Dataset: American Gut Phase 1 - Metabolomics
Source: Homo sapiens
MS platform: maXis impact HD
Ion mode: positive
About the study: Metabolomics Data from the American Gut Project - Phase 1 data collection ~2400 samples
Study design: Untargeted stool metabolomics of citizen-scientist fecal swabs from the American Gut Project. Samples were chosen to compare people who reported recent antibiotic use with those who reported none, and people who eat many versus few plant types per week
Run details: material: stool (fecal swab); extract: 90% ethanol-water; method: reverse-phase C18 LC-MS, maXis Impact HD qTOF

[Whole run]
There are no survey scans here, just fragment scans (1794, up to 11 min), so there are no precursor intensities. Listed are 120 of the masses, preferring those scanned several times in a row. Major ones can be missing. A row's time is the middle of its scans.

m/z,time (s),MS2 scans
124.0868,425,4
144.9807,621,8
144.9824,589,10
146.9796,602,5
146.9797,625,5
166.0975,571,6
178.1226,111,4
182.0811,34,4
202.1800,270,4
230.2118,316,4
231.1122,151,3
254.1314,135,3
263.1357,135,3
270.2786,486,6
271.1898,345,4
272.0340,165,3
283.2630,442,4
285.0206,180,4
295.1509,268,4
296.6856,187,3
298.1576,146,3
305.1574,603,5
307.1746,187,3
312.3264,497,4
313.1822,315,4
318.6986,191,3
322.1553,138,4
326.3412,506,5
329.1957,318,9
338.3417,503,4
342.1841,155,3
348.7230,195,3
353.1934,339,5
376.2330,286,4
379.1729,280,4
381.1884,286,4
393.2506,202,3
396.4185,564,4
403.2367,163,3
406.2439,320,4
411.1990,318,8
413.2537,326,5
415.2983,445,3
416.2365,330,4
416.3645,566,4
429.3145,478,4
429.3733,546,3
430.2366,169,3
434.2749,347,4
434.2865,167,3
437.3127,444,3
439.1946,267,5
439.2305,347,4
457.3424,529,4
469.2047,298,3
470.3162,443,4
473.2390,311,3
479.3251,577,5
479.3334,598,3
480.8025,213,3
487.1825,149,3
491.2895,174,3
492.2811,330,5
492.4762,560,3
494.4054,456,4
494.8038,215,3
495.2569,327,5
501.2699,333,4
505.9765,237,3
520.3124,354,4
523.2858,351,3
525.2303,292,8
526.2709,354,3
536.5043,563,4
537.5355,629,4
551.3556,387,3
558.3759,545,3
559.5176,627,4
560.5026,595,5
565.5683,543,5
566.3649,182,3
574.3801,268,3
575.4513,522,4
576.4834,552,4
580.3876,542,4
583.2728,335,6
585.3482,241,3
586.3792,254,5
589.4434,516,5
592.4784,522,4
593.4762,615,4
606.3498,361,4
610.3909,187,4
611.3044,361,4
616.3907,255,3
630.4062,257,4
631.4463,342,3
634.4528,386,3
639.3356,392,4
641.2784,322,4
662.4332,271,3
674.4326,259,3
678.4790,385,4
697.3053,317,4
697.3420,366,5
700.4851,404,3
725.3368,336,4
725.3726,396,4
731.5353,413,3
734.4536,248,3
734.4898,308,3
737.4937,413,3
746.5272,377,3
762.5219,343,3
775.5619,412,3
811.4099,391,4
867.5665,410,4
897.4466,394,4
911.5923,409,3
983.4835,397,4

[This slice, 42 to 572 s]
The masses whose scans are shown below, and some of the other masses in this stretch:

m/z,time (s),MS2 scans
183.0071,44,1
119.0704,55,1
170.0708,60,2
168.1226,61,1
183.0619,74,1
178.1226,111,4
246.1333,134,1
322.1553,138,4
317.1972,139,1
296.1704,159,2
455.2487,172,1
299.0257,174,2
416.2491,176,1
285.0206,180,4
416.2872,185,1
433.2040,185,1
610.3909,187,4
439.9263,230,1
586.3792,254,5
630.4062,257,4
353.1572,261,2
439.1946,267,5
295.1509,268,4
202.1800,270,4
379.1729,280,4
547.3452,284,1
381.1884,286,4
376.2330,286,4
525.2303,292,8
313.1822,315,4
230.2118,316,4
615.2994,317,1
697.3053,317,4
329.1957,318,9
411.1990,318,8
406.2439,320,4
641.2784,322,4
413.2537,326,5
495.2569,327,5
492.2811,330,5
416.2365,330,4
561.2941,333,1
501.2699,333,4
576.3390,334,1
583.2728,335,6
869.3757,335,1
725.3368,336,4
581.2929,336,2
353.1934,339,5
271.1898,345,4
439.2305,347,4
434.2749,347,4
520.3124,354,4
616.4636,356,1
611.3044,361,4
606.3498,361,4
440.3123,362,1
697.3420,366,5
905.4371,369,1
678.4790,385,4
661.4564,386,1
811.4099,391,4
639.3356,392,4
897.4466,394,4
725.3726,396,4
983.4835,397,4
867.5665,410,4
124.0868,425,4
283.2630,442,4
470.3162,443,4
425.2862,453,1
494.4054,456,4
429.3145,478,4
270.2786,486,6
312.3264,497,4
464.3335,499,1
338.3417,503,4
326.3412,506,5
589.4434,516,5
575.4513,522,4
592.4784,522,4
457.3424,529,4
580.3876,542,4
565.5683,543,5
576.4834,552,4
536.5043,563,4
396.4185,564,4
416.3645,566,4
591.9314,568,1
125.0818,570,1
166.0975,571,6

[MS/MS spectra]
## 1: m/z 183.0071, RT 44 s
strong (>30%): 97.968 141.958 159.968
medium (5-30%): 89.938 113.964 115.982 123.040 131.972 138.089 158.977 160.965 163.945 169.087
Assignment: Likely inorganic or metal-containing ion.

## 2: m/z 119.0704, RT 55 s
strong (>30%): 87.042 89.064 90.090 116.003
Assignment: Ion C5H11O3+, likely [M+H]+ of C5H10O3; structure open.

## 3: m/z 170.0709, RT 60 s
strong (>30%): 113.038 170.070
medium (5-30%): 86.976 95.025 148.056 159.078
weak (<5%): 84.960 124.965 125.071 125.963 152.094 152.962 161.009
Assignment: Low-mass fragments fit 113.038 C9H5+.

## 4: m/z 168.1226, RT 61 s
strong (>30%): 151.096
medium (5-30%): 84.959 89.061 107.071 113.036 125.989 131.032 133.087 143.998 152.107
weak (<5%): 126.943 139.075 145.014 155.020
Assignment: Best ion formula, uncertain: C6H18NO4+. The call may need more than this one scan.
Fragment ions:
m/z 151.096 C6H15O4+ loss of NH3
Possible structures for C6H14O4 [M+NH4]+ (probability):
Triethylene glycol, OCCOCCOCCO: 0.49
other: 0.51

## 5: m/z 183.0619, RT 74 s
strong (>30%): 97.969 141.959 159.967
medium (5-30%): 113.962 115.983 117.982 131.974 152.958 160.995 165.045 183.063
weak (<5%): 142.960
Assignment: Likely inorganic or metal-containing ion.

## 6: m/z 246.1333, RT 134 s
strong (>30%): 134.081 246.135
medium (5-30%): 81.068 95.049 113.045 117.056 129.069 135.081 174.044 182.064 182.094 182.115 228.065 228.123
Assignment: Ion C11H20NO5+, likely [M+H]+ of C11H19NO5; structure open.
Fragment ions:
m/z 95.049 C6H7O+ loss of C5H13NO4
m/z 117.056 C8H7N+•
m/z 134.081 C5H12NO3+ loss of C6H8O2
m/z 135.081 C9H11O+
m/z 228.123 C11H18NO4+ loss of H2O
m/z 246.135 C11H20NO5+ (precursor)

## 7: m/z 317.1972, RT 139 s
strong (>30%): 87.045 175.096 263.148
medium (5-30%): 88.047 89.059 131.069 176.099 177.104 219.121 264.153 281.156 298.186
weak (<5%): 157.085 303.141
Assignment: Ranked ion formulas (unconfirmed): C16H29O6+, score 0.34. Low-mass fragments fit 89.059 C4H9O2+, 87.045 C4H7O2+.

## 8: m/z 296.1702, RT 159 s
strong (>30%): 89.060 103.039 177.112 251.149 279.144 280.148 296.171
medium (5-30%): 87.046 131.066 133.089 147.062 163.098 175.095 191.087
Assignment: The ion is C12H26NO7+.
Fragment ions:
m/z 89.060 C4H9O2+
m/z 103.039 C4H7O3+ loss of C8H19NO4
m/z 163.098 C10H13NO+•
m/z 175.095 C8H15O4+ loss of C4H11NO3
m/z 251.149 C11H23O6+ loss of CH3NO
m/z 279.144 C12H23O7+ loss of NH3
m/z 296.171 C12H26NO7+ (precursor)

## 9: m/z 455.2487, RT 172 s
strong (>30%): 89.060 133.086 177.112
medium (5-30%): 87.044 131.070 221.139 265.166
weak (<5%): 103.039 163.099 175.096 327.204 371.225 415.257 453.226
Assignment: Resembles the [M+H]+ spectrum of decaethylene glycol (OCCOCCOCCOCCOCCOCCOCCOCCOCCOCCO, m/z 459.2800); the precursor differs by -H4. So [M+H]+ of C20H38O11. Reads as four fewer hydrogens (two more double bonds or rings). The formula is firmer than the structure.
Fragment ions:
m/z 87.044 C4H7O2+
m/z 89.060 C4H9O2+
m/z 103.039 C4H7O3+
m/z 131.070 C6H11O3+
m/z 175.096 C8H15O4+
m/z 221.139 C10H21O5+
m/z 371.225 C16H35O9+ loss of C4H4O2

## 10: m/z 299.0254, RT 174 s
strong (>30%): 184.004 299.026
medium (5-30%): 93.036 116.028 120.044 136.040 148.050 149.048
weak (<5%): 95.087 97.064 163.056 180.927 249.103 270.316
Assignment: Ion C10H11N4O3S2+, likely [M+H]+ of C10H10N4O3S2; structure open. Likely class: Benzene and substituted derivatives.
Fragment ions:
m/z 97.064 C6H9O+
m/z 116.028 C3H6N3S+ loss of C7H5NO3S
m/z 120.044 C7H6NO+ loss of C3H5N3O2S2
m/z 136.040 C7H6NO2+ loss of C3H5N3OS2
m/z 148.050 C7H6N3O+ loss of C3H5NO2S2
m/z 184.004 C5H4N4O2S+•
m/z 299.026 C10H11N4O3S2+ (precursor)
Possible structures for C10H10N4O3S2 [M+H]+ (probability):
Cc1nnc(NS(=O)(=O)c2ccc(NC=O)cc2)s1 (in silico): 0.22
other: 0.78

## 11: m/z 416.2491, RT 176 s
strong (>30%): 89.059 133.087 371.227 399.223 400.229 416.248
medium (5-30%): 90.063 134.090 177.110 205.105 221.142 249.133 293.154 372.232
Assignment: The ion is C17H38NO10+. Another ion of the same compound would help confirm this.
Fragment ions:
m/z 89.059 C4H9O2+
m/z 221.142 C13H19NO2+•
m/z 371.227 C16H35O9+ loss of CH3NO
m/z 399.223 C17H35O10+ loss of NH3
m/z 416.248 C17H38NO10+ (precursor)

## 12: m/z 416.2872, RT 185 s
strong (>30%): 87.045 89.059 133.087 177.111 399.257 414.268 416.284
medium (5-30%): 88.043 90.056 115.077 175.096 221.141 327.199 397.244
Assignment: Low-mass fragments fit 89.059 C4H9O2+, 87.045 C4H7O2+.

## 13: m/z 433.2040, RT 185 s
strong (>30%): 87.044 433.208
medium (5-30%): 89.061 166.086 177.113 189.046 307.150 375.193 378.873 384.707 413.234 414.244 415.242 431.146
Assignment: Low-mass fragments fit 87.044 C4H7O2+.

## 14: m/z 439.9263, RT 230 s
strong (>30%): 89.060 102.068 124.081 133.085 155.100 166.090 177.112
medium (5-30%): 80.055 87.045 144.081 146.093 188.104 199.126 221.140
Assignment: Low-mass fragments fit 144.081 C10H10N+, 89.060 C4H9O2+.

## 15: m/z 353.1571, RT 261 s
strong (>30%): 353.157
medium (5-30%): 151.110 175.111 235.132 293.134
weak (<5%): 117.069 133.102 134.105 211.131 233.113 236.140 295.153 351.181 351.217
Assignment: Ion C16H26NaO7+, likely [M+Na]+ of C16H26O7; structure open.
Fragment ions:
m/z 117.069 C9H9+
m/z 175.111 C12H15O+
m/z 211.131 C10H20NaO3+ loss of C6H6O4
m/z 233.113 C12H18NaO3+ loss of C4H8O4
m/z 235.132 C14H19O3+
m/z 236.140 C14H20O3+•
m/z 293.134 C14H22NaO5+ loss of C2H4O2
m/z 295.153 C16H23O5+
m/z 353.157 C16H26NaO7+ (precursor)

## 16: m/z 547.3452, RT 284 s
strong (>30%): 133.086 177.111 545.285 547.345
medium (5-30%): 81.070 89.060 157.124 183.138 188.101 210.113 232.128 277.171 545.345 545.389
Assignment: Low-mass fragments fit 89.060 C4H9O2+, 81.070 C6H9+.

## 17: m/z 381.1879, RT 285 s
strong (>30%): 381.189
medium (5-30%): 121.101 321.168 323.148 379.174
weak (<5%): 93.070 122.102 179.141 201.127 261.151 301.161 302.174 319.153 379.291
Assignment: Ion C18H30NaO7+, likely [M+Na]+ of C18H30O7; structure open.
Fragment ions:
m/z 93.070 C7H9+
m/z 121.101 C9H13+
m/z 179.141 C10H20NaO+
m/z 201.127 C14H17O+
m/z 301.161 C13H26NaO6+ loss of C5H4O
m/z 321.168 C16H26NaO5+ loss of C2H4O2
m/z 381.189 C18H30NaO7+ (precursor)
Possible structures for C18H30O7 [M+Na]+ (probability):
2-[6-(2,4-diacetyloxybutyl)-3-methyloxan-2-yl]ethyl acetate, CC(=O)OCCC(CC1CCC(C)C(CCOC(C)=O)O1)OC(C)=O: 0.15
other: 0.85

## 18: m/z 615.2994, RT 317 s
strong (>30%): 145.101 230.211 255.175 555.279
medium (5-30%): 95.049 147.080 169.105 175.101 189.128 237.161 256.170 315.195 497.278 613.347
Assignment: Best ion formula, uncertain: C30H47O13+. Another ion of the same compound would help confirm this.

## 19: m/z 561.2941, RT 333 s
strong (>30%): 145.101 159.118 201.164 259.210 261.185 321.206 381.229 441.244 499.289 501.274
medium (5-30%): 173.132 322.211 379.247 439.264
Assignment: Precursor loses C2H4O2 to 501.274, C6H12O6 to 381.229. Low-mass fragments fit 173.132 C13H17+, 145.101 C11H13+.

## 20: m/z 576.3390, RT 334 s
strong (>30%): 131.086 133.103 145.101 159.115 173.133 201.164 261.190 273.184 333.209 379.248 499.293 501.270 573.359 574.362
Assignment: Best ion formula, uncertain: C28H50NO11+. This scan alone may not settle the call.

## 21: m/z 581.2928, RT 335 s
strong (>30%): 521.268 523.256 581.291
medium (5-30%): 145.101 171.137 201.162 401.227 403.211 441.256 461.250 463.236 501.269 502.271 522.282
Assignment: Best ion formula, uncertain: C28H46NaO11+. This scan alone may not settle the call.
Fragment ions:
m/z 145.101 C11H13+
m/z 171.137 C10H19O2+
m/z 401.227 C22H34NaO5+ loss of C6H12O6
m/z 521.268 C26H42NaO9+ loss of C2H4O2
m/z 522.282 C28H42O9+•
m/z 581.291 C28H46NaO11+ (precursor)

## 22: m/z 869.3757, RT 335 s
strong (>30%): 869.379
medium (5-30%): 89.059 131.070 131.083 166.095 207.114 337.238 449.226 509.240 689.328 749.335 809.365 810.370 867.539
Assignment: Best ion formula, uncertain: C40H62NaO19+. This scan alone may not settle the call.
Fragment ions:
m/z 89.059 C4H9O2+
m/z 131.070 C6H11O3+
m/z 337.238 C20H33O4+
m/z 509.240 C26H37O10+
m/z 869.379 C40H62NaO19+ (precursor)

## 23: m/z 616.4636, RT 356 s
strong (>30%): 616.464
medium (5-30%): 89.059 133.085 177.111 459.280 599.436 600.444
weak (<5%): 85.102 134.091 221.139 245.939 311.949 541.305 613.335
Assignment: Ion C30H66NO11+, likely [M+NH4]+ of C30H62O11; structure open. Likely class: Organooxygen compounds.
Fragment ions:
m/z 85.102 C6H13+
m/z 89.059 C4H9O2+
m/z 221.139 C10H21O5+
m/z 459.280 C20H43O11+ loss of C10H23N
m/z 599.436 C30H63O11+ loss of NH3
m/z 616.464 C30H66NO11+ (precursor)
Possible structures for C30H62O11 [M+NH4]+ (probability):
CCCCCCCCCCOCCOCCOCCOCCOCCOCCOCCOCCOCCOCCO: 0.46
other: 0.54

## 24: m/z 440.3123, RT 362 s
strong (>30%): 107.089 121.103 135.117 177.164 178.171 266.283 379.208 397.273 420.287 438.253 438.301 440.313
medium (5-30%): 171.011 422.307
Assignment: Low-mass fragments fit 135.117 C10H15+.

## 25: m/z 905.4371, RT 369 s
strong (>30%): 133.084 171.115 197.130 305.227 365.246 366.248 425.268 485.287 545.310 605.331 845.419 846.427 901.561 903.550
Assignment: No confident match or formula.

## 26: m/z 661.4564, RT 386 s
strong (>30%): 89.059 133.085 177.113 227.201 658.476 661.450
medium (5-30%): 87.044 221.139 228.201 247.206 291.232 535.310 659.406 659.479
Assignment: Low-mass fragments fit 89.059 C4H9O2+, 87.044 C4H7O2+.

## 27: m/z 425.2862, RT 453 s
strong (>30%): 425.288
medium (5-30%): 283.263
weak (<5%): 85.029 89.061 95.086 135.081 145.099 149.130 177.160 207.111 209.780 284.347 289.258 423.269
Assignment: The ion is C22H42NaO6+. Another ion of the same compound would help confirm this.
Fragment ions:
m/z 85.029 C4H5O2+
m/z 95.086 C7H11+
m/z 283.263 C18H35O2+ loss of C4H7NaO4
m/z 425.288 C22H42NaO6+ (precursor)

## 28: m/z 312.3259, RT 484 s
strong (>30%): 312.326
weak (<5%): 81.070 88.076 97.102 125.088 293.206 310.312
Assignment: The ion is C20H42NO+.
Fragment ions:
m/z 81.070 C6H9+
m/z 88.076 C4H10NO+
m/z 97.102 C7H13+
m/z 312.326 C20H42NO+ (precursor)

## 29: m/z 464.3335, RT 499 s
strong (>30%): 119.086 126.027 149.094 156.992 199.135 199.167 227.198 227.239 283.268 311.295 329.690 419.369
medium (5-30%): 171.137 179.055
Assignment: Best ion formula, uncertain: C27H46NO5+. This scan alone may not settle the call. Some main peaks are unassigned, so the spectrum may be mixed.

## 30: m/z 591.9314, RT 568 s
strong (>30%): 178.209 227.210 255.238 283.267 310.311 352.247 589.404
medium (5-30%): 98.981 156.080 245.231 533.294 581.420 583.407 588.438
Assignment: Low-mass fragments fit 156.080 C11H10N+.

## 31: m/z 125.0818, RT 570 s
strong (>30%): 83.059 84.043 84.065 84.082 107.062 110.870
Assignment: Ion C5H9N4+, likely [M+H]+ of C5H8N4; structure open.
Fragment ions:
m/z 83.059 C4H7N2+ loss of CH2N2

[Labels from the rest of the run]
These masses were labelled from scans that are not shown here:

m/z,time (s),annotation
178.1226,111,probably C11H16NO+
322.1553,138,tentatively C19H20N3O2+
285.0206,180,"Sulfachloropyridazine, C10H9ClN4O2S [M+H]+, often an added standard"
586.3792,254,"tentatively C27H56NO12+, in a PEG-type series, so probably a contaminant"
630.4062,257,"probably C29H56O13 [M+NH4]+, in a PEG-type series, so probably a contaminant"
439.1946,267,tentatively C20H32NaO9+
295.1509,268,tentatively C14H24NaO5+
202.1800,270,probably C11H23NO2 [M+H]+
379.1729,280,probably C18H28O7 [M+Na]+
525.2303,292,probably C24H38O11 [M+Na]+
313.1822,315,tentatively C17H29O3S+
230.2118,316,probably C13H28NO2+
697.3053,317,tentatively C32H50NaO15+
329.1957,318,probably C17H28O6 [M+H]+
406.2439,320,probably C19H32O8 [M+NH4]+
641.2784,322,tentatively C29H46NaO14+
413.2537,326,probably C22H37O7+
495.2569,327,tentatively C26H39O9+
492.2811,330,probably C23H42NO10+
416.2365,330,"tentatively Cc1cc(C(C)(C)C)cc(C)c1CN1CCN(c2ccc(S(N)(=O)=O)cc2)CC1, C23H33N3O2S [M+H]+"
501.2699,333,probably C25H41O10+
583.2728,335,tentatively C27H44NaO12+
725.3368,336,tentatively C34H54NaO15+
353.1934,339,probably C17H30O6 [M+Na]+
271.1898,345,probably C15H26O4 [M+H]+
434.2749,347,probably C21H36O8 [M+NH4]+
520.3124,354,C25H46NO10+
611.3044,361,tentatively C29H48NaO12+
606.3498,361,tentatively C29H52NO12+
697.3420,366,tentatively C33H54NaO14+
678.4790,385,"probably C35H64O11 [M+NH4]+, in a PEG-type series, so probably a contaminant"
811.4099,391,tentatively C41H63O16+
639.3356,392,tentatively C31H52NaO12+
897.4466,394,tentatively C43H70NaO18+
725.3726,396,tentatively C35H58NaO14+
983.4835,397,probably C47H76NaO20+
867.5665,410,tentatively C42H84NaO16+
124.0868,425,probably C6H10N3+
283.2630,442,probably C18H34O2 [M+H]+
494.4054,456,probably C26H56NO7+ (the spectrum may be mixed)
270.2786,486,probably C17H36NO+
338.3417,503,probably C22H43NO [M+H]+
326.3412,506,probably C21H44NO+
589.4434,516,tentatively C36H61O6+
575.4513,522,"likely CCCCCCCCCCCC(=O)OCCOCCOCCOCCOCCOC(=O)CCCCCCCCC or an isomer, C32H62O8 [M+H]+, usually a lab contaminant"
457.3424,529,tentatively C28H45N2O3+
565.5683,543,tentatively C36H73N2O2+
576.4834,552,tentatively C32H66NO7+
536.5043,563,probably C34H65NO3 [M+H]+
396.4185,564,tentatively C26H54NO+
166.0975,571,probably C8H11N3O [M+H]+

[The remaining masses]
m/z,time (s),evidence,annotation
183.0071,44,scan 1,probably an inorganic or metal-containing ion
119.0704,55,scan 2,probably C5H10O3 [M+H]+
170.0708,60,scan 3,not assigned
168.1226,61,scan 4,tentatively C6H18NO4+
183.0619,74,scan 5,probably an inorganic or metal-containing ion
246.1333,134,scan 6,probably C11H19NO5 [M+H]+
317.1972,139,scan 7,not assigned
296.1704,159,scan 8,C12H26NO7+
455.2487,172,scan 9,"probably C20H38O11 [M+H]+, in a PEG-type series, so probably a contaminant"
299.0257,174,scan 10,probably C10H10N4O3S2 [M+H]+
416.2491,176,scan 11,probably C17H38NO10+
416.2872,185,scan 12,not assigned
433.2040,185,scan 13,not assigned
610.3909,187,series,"probably a PEG-type polymer or detergent, in a series 44.026 Da apart in neutral mass"
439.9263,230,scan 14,not assigned
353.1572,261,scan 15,probably C16H26O7 [M+Na]+
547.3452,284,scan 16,not assigned
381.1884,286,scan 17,probably C18H30O7 [M+Na]+
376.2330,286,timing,probably [M+NH4]+ of the molecule that gives 381.1884 (C18H30O7)
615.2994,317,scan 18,tentatively C30H47O13+
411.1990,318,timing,probably [M+Na]+ of the molecule that gives 406.2439 (C19H32O8)
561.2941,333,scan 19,not assigned
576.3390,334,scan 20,tentatively C28H50NO11+
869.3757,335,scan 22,tentatively C40H62NaO19+
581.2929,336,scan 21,tentatively C28H46NaO11+
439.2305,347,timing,probably [M+Na]+ of the molecule that gives 434.2749 (C21H36O8)
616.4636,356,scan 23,"probably C30H62O11 [M+NH4]+, in a PEG-type series, so probably a contaminant"
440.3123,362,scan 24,not assigned
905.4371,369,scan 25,not assigned
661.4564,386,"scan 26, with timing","probably [M+H]+ of the molecule that gives 678.4790 (C35H64O11), in a PEG-type series, so probably a contaminant"
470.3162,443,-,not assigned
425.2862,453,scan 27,probably C22H42NaO6+
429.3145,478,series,"probably a PEG-type polymer or detergent, in a series 44.026 Da apart in neutral mass"
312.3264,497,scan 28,C20H42NO+
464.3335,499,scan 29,tentatively C27H46NO5+ (the spectrum may be mixed)
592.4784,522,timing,"probably [M+NH4]+ of the molecule that gives 575.4513 (C32H62O8), usually a lab contaminant"
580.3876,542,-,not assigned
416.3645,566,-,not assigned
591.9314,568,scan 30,not assigned
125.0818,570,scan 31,probably C5H8N4 [M+H]+

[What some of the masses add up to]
- At 286 s, 2 masses probably come from one molecule, C18H30O7: 381.1884 [M+Na]+ and 376.2330 [M+NH4]+.
- At 320 s, 2 masses probably come from one molecule, C19H32O8: 406.2439 [M+NH4]+ and 411.1990 [M+Na]+.
- At 347 s, 2 masses probably come from one molecule, C21H36O8: 434.2749 [M+NH4]+ and 439.2305 [M+Na]+.
- At 385 s, 2 masses probably come from one molecule, C35H64O11, in a PEG-type series, so probably a contaminant: 678.4790 [M+NH4]+ and 661.4564 [M+H]+.
- At 522 s, 2 masses probably come from one molecule, likely CCCCCCCCCCCC(=O)OCCOCCOCCOCCOCCOC(=O)CCCCCCCCC or an isomer (C32H62O8), usually a lab contaminant: 575.4513 [M+H]+ and 592.4784 [M+NH4]+.